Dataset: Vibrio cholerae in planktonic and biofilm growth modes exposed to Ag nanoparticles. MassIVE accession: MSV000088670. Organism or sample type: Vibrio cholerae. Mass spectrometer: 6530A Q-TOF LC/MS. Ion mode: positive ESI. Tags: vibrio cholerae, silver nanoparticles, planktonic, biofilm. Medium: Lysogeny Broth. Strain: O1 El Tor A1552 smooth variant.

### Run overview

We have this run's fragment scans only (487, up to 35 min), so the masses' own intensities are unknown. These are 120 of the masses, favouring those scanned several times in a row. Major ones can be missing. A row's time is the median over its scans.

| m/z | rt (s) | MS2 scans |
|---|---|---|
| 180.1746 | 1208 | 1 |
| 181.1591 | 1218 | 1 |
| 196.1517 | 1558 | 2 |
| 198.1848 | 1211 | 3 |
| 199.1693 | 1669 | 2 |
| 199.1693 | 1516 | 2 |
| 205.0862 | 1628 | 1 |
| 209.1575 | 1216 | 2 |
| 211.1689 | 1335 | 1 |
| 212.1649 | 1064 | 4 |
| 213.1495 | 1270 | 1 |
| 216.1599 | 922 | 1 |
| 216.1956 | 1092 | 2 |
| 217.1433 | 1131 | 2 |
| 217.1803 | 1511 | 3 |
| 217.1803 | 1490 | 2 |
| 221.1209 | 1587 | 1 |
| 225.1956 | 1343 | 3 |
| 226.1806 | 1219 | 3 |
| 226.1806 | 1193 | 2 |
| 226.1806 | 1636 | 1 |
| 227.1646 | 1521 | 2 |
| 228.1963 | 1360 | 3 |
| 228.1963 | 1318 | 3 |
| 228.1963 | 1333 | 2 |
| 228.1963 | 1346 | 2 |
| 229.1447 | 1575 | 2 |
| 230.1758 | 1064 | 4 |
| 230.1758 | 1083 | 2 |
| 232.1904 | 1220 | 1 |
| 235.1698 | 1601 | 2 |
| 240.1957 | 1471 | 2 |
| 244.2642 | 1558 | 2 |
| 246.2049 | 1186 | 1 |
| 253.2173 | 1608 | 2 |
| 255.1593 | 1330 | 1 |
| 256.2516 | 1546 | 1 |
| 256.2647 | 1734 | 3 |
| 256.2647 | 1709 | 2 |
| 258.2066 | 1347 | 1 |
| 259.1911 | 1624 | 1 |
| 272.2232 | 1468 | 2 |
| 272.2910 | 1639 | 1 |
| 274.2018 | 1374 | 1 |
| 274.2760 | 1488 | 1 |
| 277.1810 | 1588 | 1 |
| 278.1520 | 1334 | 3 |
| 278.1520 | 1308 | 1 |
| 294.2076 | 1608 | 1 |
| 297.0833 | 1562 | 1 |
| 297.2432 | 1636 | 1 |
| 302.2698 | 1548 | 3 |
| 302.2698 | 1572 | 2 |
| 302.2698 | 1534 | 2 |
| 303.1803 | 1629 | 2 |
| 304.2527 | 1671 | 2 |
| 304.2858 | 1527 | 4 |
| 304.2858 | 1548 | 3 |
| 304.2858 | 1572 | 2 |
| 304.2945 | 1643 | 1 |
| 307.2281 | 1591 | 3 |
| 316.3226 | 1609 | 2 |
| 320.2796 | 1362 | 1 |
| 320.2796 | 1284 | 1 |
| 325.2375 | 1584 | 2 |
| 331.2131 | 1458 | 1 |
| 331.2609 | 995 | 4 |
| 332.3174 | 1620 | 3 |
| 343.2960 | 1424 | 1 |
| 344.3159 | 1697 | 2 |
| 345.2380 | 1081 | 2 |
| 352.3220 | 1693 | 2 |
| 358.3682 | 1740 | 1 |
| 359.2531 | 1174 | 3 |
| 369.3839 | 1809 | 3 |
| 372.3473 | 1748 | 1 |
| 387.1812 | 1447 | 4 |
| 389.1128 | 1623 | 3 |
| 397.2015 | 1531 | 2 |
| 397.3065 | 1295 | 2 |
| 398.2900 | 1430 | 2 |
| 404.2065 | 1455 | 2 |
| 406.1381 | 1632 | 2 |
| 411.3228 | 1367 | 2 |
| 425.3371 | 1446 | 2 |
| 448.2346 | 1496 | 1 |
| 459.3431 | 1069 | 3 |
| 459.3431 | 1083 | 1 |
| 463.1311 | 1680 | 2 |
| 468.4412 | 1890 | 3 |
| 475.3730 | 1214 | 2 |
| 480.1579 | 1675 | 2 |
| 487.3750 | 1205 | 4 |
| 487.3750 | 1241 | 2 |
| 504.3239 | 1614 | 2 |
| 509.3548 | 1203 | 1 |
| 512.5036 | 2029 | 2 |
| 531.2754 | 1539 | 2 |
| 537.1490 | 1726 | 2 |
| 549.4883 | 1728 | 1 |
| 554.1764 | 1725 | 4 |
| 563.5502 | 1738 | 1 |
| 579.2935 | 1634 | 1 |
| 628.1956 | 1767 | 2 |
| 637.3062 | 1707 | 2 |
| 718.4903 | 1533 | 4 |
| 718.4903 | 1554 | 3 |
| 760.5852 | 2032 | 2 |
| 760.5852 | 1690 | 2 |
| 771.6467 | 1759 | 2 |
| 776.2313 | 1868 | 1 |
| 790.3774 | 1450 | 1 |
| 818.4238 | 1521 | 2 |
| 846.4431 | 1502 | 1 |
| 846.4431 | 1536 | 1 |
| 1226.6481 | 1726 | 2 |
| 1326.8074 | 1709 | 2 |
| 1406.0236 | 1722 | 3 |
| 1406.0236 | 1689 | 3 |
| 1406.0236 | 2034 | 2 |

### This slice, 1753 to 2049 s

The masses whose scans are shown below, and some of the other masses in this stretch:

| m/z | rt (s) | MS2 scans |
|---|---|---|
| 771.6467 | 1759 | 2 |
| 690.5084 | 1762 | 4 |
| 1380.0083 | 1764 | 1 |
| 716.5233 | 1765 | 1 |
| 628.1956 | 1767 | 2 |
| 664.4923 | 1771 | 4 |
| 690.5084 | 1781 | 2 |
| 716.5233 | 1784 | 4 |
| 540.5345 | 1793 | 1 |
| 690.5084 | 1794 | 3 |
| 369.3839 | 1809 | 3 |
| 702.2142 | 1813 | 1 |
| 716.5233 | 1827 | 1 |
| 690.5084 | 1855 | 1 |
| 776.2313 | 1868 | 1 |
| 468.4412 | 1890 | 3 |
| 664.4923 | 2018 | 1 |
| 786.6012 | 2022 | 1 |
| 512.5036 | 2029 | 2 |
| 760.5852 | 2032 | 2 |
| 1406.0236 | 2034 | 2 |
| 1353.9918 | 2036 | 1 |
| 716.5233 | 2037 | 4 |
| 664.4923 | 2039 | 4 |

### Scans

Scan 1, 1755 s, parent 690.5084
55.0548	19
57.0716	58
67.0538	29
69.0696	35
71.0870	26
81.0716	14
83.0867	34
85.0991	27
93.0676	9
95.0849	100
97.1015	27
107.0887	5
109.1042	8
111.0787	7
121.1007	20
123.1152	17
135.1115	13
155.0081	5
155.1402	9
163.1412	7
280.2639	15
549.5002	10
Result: Ion formula C37H73NO8P+; adduct and structure open. This scan alone may not settle the call. Estimated probability 0.95.
Peak assignments: 55.0548 C4H7+; 67.0538 C5H7+; 69.0696 C5H9+; 95.0849 C7H11+; 97.1015 C7H13+; 121.1007 C9H13+; 280.2639 C18H34NO+; 549.5002 C32H70O4P+

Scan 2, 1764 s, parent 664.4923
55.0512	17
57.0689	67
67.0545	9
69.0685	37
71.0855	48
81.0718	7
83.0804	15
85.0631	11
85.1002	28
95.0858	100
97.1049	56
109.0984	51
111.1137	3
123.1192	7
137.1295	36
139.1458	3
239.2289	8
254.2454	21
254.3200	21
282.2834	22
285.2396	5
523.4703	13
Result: Lipid PE 30:0 (C35H70NO8P, [M+H]+); chains and positions are not fixed. This scan alone may not settle the call. Estimated probability 0.91.
Peak assignments: 57.0689 C4H9+; 67.0545 C5H7+; 69.0685 C5H9+; 71.0855 C5H11+; 85.1002 C6H13+; 95.0858 C7H11+; 254.2454 C16H32NO+; 285.2396 C17H33O3+; 523.4703 C33H63O4+

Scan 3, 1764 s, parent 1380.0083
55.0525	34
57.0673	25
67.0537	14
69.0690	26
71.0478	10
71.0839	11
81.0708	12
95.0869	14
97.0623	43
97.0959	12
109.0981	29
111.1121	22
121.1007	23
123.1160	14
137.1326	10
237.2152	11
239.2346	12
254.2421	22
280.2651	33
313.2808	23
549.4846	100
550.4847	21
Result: Best ion formula, uncertain: C74H145N2O16P2+. This ion alone may not settle the call. Some main peaks are unassigned, so the spectrum may be mixed.

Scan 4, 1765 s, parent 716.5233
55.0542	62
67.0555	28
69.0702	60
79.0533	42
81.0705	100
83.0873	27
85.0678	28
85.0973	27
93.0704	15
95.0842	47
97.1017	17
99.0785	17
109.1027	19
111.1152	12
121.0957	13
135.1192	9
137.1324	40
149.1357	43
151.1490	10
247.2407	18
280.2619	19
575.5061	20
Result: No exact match. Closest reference: PE 34:1 ([M+H]+ 718.5381), shifted by -2.0157 (-H2). That gives C39H74NO8P ([M+H]+). Reads as two fewer hydrogens (one more ring or double bond). The link is tentative.
Peak assignments: 55.0542 C4H7+; 69.0702 C5H9+; 79.0533 C6H7+; 81.0705 C6H9+; 93.0704 C7H9+; 95.0842 C7H11+; 97.1017 C7H13+; 137.1324 C10H17+; 247.2407 C18H31+; 280.2619 C18H34NO+; 575.5061 C37H67O4+

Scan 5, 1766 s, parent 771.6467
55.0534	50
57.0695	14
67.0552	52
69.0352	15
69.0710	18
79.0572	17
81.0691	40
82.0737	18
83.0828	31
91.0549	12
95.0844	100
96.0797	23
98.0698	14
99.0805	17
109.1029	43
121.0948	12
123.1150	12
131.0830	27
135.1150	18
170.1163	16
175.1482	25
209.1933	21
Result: Best ion formula, uncertain: C44H87N2O8+. This scan alone may not settle the call. Estimated probability 0.71.
Peak assignments: 55.0534 C4H7+; 57.0695 C4H9+; 67.0552 C5H7+; 81.0691 C6H9+; 91.0549 C7H7+; 95.0844 C7H11+; 96.0797 C6H10N+; 99.0805 C6H11O+; 170.1163 C9H16NO2+; 175.1482 C13H19+

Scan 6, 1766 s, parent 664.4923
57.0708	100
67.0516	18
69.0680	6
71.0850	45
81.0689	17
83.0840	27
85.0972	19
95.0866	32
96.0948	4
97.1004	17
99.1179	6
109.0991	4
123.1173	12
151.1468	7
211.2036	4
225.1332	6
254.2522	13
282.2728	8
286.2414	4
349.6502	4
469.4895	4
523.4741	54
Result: PE 30:0, C35H70NO8P, [M+H]+; phosphatidylethanolamine by its class-specific fragments.
Peak assignments: 57.0708 C4H9+; 71.0850 C5H11+; 81.0689 C6H9+; 97.1004 C7H13+; 123.1173 C9H15+; 151.1468 C11H19+; 523.4741 C33H63O4+

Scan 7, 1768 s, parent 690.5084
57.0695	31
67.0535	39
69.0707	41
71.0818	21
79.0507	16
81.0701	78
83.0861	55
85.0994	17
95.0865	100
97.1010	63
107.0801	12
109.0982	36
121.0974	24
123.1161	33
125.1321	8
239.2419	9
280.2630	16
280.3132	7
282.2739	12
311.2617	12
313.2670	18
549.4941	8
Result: Ion formula C37H73NO8P+; adduct and structure open. Estimated probability 1.00.
Peak assignments: 57.0695 C4H9+; 67.0535 C5H7+; 69.0707 C5H9+; 81.0701 C6H9+; 83.0861 C6H11+; 97.1010 C7H13+; 123.1161 C9H15+; 125.1321 C9H17+; 280.2630 C18H34NO+; 311.2617 C22H33N+•

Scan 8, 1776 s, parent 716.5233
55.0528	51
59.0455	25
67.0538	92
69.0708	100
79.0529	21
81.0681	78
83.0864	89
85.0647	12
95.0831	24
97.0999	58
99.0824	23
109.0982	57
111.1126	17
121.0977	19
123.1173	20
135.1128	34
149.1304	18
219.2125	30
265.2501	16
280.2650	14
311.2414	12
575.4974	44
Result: phosphatidylethanolamine; PE 34:2; C39H74NO8P; [M+H]+.
Peak assignments: 67.0538 C5H7+; 69.0708 C5H9+; 79.0529 C6H7+; 83.0864 C6H11+; 85.0647 C5H9O+; 97.0999 C7H13+; 123.1173 C9H15+; 265.2501 C18H33O+

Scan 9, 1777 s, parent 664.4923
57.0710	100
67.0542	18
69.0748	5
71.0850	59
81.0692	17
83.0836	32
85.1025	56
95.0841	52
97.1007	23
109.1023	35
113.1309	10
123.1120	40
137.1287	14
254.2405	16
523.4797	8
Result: Ion formula C35H71NO8P+; adduct and structure open. This scan alone may not settle the call.

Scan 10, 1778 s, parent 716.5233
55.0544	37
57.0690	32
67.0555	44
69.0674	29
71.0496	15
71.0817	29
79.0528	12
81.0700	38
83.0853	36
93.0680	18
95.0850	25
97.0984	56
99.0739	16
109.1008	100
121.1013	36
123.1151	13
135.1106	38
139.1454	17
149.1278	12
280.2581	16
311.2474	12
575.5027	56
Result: Fragments are those of a phosphatidylethanolamine. Mass fits PE 34:2, C39H74NO8P, as [M+H]+.
Peak assignments: 55.0544 C4H7+; 57.0690 C4H9+; 71.0496 C4H7O+; 79.0528 C6H7+; 81.0700 C6H9+; 83.0853 C6H11+; 95.0850 C7H11+; 109.1008 C8H13+; 121.1013 C9H13+; 575.5027 C37H67O4+

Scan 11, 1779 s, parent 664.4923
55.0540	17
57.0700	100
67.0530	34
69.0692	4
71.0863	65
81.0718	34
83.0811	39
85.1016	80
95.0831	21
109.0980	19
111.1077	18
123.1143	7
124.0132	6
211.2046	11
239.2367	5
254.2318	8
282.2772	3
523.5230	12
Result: Lipid PE 30:0 (C35H70NO8P, [M+H]+); chains and positions are not fixed. Estimated probability 0.93.
Peak assignments: 55.0540 C4H7+; 57.0700 C4H9+; 67.0530 C5H7+; 71.0863 C5H11+; 85.1016 C6H13+; 211.2046 C14H27O+; 239.2367 C16H31O+

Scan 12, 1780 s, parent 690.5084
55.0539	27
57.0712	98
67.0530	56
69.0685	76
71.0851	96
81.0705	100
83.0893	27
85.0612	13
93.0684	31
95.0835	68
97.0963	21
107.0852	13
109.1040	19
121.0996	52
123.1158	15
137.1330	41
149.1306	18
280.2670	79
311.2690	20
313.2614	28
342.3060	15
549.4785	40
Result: Ion formula C37H73NO8P+; adduct and structure open. This scan alone may not settle the call.

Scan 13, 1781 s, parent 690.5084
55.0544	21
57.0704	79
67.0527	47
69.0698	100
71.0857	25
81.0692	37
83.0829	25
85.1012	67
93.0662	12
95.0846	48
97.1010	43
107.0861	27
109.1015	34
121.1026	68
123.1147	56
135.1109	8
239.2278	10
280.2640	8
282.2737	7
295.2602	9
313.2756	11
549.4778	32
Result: Lipid PE 32:1 (C37H72NO8P, [M+H]+); chains and positions are not fixed. Estimated probability 0.93.
Peak assignments: 55.0544 C4H7+; 57.0704 C4H9+; 69.0698 C5H9+; 71.0857 C5H11+; 81.0692 C6H9+; 85.1012 C6H13+; 95.0846 C7H11+; 97.1010 C7H13+; 107.0861 C8H11+; 109.1015 C8H13+; 280.2640 C18H34NO+; 313.2756 C22H35N+•

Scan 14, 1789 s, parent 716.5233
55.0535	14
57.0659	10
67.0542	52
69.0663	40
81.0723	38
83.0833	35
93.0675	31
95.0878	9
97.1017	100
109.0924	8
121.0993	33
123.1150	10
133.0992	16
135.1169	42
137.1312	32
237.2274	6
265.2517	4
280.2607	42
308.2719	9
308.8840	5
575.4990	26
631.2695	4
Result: C39H75NO8P+; most likely C39H74NO8P as [M+H]+. No structure assigned. Estimated probability 1.00. Class: Glycerophospholipids.
Peak assignments: 55.0535 C4H7+; 67.0542 C5H7+; 97.1017 C7H13+; 135.1169 C10H15+; 137.1312 C10H17+; 265.2517 C18H33O+; 280.2607 C18H34NO+; 575.4990 C37H67O4+

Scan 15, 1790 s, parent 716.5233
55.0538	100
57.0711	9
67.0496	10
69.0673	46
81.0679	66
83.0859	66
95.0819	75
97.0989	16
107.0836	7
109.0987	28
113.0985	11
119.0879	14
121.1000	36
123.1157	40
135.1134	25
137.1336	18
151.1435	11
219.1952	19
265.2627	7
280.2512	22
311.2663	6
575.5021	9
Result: Ion formula C39H75NO8P+; adduct and structure open. This scan alone may not settle the call. Some main peaks are unassigned, so the spectrum may be mixed.

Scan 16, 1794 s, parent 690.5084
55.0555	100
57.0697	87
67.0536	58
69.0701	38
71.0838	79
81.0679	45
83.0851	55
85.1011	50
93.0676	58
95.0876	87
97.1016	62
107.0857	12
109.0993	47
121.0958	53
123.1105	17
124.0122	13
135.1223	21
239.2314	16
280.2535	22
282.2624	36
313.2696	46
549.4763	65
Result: Ion formula C37H73NO8P+; adduct and structure open. This scan alone may not settle the call. Some main peaks are unassigned, so the spectrum may be mixed.

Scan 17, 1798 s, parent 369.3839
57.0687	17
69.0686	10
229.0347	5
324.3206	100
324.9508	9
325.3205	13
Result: Ion formula C23H49N2O+; adduct and structure open. This scan alone may not settle the call. Some main peaks are unassigned, so the spectrum may be mixed.

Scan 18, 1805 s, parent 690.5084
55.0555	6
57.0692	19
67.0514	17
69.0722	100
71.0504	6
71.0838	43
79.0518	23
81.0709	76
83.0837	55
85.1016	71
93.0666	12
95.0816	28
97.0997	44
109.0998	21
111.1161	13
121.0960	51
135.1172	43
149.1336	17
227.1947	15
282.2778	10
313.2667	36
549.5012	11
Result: Ion formula C37H73NO8P+; adduct and structure open.

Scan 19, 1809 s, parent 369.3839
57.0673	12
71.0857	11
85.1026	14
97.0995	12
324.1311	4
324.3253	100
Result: C23H49N2O+; most likely C23H48N2O as [M+H]+. No structure assigned. Estimated probability 0.97.
Peak assignments: 71.0857 C5H11+; 324.3253 C21H42NO+
Candidates for C23H48N2O [M+H]+, with the chance of each: Stearamidopropyl dimethylamine, CCCCCCCCCCCCCCCCCC(=O)NCCCN(C)C, p=0.32; N-[3-(dimethylamino)propyl]-16-methylheptadecanamide, CC(C)CCCCCCCCCCCCCCC(=O)NCCCN(C)C, p=0.03; not listed, p=0.65

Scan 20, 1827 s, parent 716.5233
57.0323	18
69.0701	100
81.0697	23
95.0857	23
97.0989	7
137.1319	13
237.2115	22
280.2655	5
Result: Best ion formula, uncertain: C39H75NO8P+. Estimated probability 0.82.
Peak assignments: 57.0323 C3H5O+; 69.0701 C5H9+; 81.0697 C6H9+; 95.0857 C7H11+; 137.1319 C10H17+

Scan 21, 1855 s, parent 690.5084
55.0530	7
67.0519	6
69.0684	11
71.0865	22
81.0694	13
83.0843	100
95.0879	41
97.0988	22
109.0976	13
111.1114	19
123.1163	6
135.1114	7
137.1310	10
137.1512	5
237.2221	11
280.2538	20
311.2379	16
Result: Ion formula C37H73NO8P+; adduct and structure open. Estimated probability 1.00.
Peak assignments: 55.0530 C4H7+; 71.0865 C5H11+; 81.0694 C6H9+; 83.0843 C6H11+; 123.1163 C9H15+; 137.1310 C10H17+; 237.2221 C16H29O+; 311.2379 C22H31O+

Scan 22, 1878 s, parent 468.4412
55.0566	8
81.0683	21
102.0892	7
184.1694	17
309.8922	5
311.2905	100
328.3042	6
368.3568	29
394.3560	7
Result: Best ion formula, uncertain: C29H58NO3+. This scan alone may not settle the call. Some main peaks are unassigned, so the spectrum may be mixed.

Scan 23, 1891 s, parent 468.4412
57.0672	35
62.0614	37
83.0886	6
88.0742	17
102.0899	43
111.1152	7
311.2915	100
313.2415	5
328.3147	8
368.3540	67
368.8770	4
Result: Best ion formula, uncertain: C29H58NO3+. The call may need more than this one scan. Estimated probability 0.59.
Peak assignments: 102.0899 C5H12NO+; 311.2915 C20H39O2+; 368.3540 C23H46NO2+

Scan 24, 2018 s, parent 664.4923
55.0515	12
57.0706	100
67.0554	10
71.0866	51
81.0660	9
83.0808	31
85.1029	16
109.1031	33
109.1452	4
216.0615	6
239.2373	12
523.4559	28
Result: Ion formula C35H71NO8P+; adduct and structure open. This scan alone may not settle the call.

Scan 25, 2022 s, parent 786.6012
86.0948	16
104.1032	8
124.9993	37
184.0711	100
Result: Ion formula C44H85NO8P+; adduct and structure open. This scan alone may not settle the call.

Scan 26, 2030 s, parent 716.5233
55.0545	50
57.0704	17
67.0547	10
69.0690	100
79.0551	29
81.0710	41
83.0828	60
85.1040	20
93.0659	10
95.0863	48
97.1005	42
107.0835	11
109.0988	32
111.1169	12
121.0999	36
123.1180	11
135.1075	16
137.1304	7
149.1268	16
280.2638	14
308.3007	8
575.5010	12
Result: C39H75NO8P+; most likely C39H74NO8P as [M+H]+. No structure assigned. Estimated probability 0.79.
Peak assignments: 55.0545 C4H7+; 57.0704 C4H9+; 67.0547 C5H7+; 69.0690 C5H9+; 79.0551 C6H7+; 95.0863 C7H11+; 97.1005 C7H13+; 111.1169 C8H15+; 121.0999 C9H13+; 280.2638 C18H34NO+; 575.5010 C37H67O4+

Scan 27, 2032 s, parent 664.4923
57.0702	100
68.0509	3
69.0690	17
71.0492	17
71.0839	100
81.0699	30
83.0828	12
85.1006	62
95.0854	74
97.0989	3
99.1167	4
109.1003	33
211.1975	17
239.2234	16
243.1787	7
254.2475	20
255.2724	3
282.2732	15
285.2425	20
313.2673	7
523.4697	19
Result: Ion formula C35H71NO8P+; adduct and structure open. Estimated probability 0.99. Class: Glycerophospholipids.
Peak assignments: 57.0702 C4H9+; 69.0690 C5H9+; 71.0492 C4H7O+; 81.0699 C6H9+; 85.1006 C6H13+; 95.0854 C7H11+; 99.1167 C7H15+; 109.1003 C8H13+; 254.2475 C16H32NO+; 285.2425 C17H33O3+; 523.4697 C33H63O4+

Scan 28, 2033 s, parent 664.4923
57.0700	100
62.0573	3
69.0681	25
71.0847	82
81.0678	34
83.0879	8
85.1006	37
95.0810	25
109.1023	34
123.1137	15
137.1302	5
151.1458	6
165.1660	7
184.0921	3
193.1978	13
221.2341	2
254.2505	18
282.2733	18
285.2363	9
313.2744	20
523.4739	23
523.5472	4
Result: Ion formula C35H71NO8P+; adduct and structure open. This scan alone may not settle the call. Estimated probability 0.97.
Peak assignments: 57.0700 C4H9+; 71.0847 C5H11+; 85.1006 C6H13+; 313.2744 C19H37O3+; 523.4739 C33H63O4+

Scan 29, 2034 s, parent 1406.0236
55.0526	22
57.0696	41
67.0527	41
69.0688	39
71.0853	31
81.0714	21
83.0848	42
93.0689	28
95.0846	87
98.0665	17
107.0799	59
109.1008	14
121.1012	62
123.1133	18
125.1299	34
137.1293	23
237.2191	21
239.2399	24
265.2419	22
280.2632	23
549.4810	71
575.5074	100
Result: Ion formula C74H148N2NaO16P2+; adduct and structure open. Estimated probability 0.97. Class: Glycerophospholipids. This ion alone may not settle the call.
Peak assignments: 57.0696 C4H9+; 69.0688 C5H9+; 71.0853 C5H11+; 83.0848 C6H11+; 93.0689 C7H9+; 95.0846 C7H11+; 109.1008 C8H13+; 121.1012 C9H13+; 280.2632 C18H34NO+

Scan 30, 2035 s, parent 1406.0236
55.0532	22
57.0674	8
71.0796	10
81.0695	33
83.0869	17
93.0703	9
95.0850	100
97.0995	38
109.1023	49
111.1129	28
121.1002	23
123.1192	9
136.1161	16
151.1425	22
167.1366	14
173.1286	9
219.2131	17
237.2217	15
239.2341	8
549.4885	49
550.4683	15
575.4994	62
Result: Ion formula C74H148N2NaO16P2+; adduct and structure open. This ion alone may not settle the call.

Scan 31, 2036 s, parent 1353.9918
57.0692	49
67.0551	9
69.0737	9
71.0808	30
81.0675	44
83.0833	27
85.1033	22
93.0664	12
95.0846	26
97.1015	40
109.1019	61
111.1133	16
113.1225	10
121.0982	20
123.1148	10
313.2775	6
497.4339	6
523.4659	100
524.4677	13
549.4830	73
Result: By mass alone: 109.1019 C8H13+, 97.1015 C7H13+, 67.0551 C5H7+, 57.0692 C4H9+.

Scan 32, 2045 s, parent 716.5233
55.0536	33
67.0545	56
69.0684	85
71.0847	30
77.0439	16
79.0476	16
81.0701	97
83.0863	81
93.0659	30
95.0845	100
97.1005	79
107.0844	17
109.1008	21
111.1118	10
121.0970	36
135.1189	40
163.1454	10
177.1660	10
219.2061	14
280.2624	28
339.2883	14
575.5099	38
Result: C39H75NO8P+; most likely C39H74NO8P as [M+H]+. No structure assigned. Estimated probability 0.79.
Peak assignments: 55.0536 C4H7+; 67.0545 C5H7+; 71.0847 C5H11+; 81.0701 C6H9+; 83.0863 C6H11+; 95.0845 C7H11+; 97.1005 C7H13+; 107.0844 C8H11+; 109.1008 C8H13+; 280.2624 C18H34NO+; 339.2883 C21H39O3+

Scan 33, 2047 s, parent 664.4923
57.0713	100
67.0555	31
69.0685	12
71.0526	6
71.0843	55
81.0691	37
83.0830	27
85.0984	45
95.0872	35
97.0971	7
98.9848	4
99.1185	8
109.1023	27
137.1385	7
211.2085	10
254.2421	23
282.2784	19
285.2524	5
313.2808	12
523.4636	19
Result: Ion formula C35H71NO8P+; adduct and structure open. This scan alone may not settle the call.

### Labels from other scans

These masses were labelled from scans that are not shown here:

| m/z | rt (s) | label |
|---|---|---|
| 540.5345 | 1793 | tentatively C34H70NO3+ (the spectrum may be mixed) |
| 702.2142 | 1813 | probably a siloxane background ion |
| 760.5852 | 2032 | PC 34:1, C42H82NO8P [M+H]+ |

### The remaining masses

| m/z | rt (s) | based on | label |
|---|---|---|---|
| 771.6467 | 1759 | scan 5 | tentatively C44H87N2O8+ |
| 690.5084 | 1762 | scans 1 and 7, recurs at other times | probably C37H73NO8P+ (perhaps background, or a peak's tail) |
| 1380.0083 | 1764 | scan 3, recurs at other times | tentatively C74H145N2O16P2+ (the spectrum may be mixed) (perhaps background, or a peak's tail) |
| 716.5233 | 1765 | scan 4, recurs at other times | probably C39H74NO8P [M+H]+ (perhaps background, or a peak's tail) |
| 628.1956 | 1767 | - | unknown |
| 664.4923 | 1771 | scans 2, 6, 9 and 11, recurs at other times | likely PE 30:0, C35H70NO8P [M+H]+ (perhaps background, or a peak's tail) |
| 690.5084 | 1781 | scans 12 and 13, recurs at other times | PE 32:1, C37H72NO8P [M+H]+ (perhaps background, or a peak's tail) |
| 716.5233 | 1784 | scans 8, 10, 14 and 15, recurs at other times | PE 34:2, C39H74NO8P [M+H]+ (perhaps background, or a peak's tail) |
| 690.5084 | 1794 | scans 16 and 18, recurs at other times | probably C37H73NO8P+ (the spectrum may be mixed) (perhaps background, or a peak's tail) |
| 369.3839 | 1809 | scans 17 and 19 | probably C23H48N2O [M+H]+ |
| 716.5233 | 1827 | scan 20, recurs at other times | tentatively C39H75NO8P+ (perhaps background, or a peak's tail) |
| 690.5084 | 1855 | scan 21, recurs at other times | C37H73NO8P+ (perhaps background, or a peak's tail) |
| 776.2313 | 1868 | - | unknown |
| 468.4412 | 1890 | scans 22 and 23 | tentatively C29H58NO3+ (the spectrum may be mixed) |
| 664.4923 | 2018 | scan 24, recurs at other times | probably C35H71NO8P+ (perhaps background, or a peak's tail) |
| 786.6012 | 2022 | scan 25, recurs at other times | probably C44H85NO8P+ (perhaps background, or a peak's tail) |
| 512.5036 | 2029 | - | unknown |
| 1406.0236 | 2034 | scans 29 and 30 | probably C74H148N2NaO16P2+ |
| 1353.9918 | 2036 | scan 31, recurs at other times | unknown (perhaps background, or a peak's tail) |
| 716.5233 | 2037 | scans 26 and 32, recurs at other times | probably C39H74NO8P [M+H]+ (perhaps background, or a peak's tail) |
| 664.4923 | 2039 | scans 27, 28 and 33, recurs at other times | C35H71NO8P+ (perhaps background, or a peak's tail) |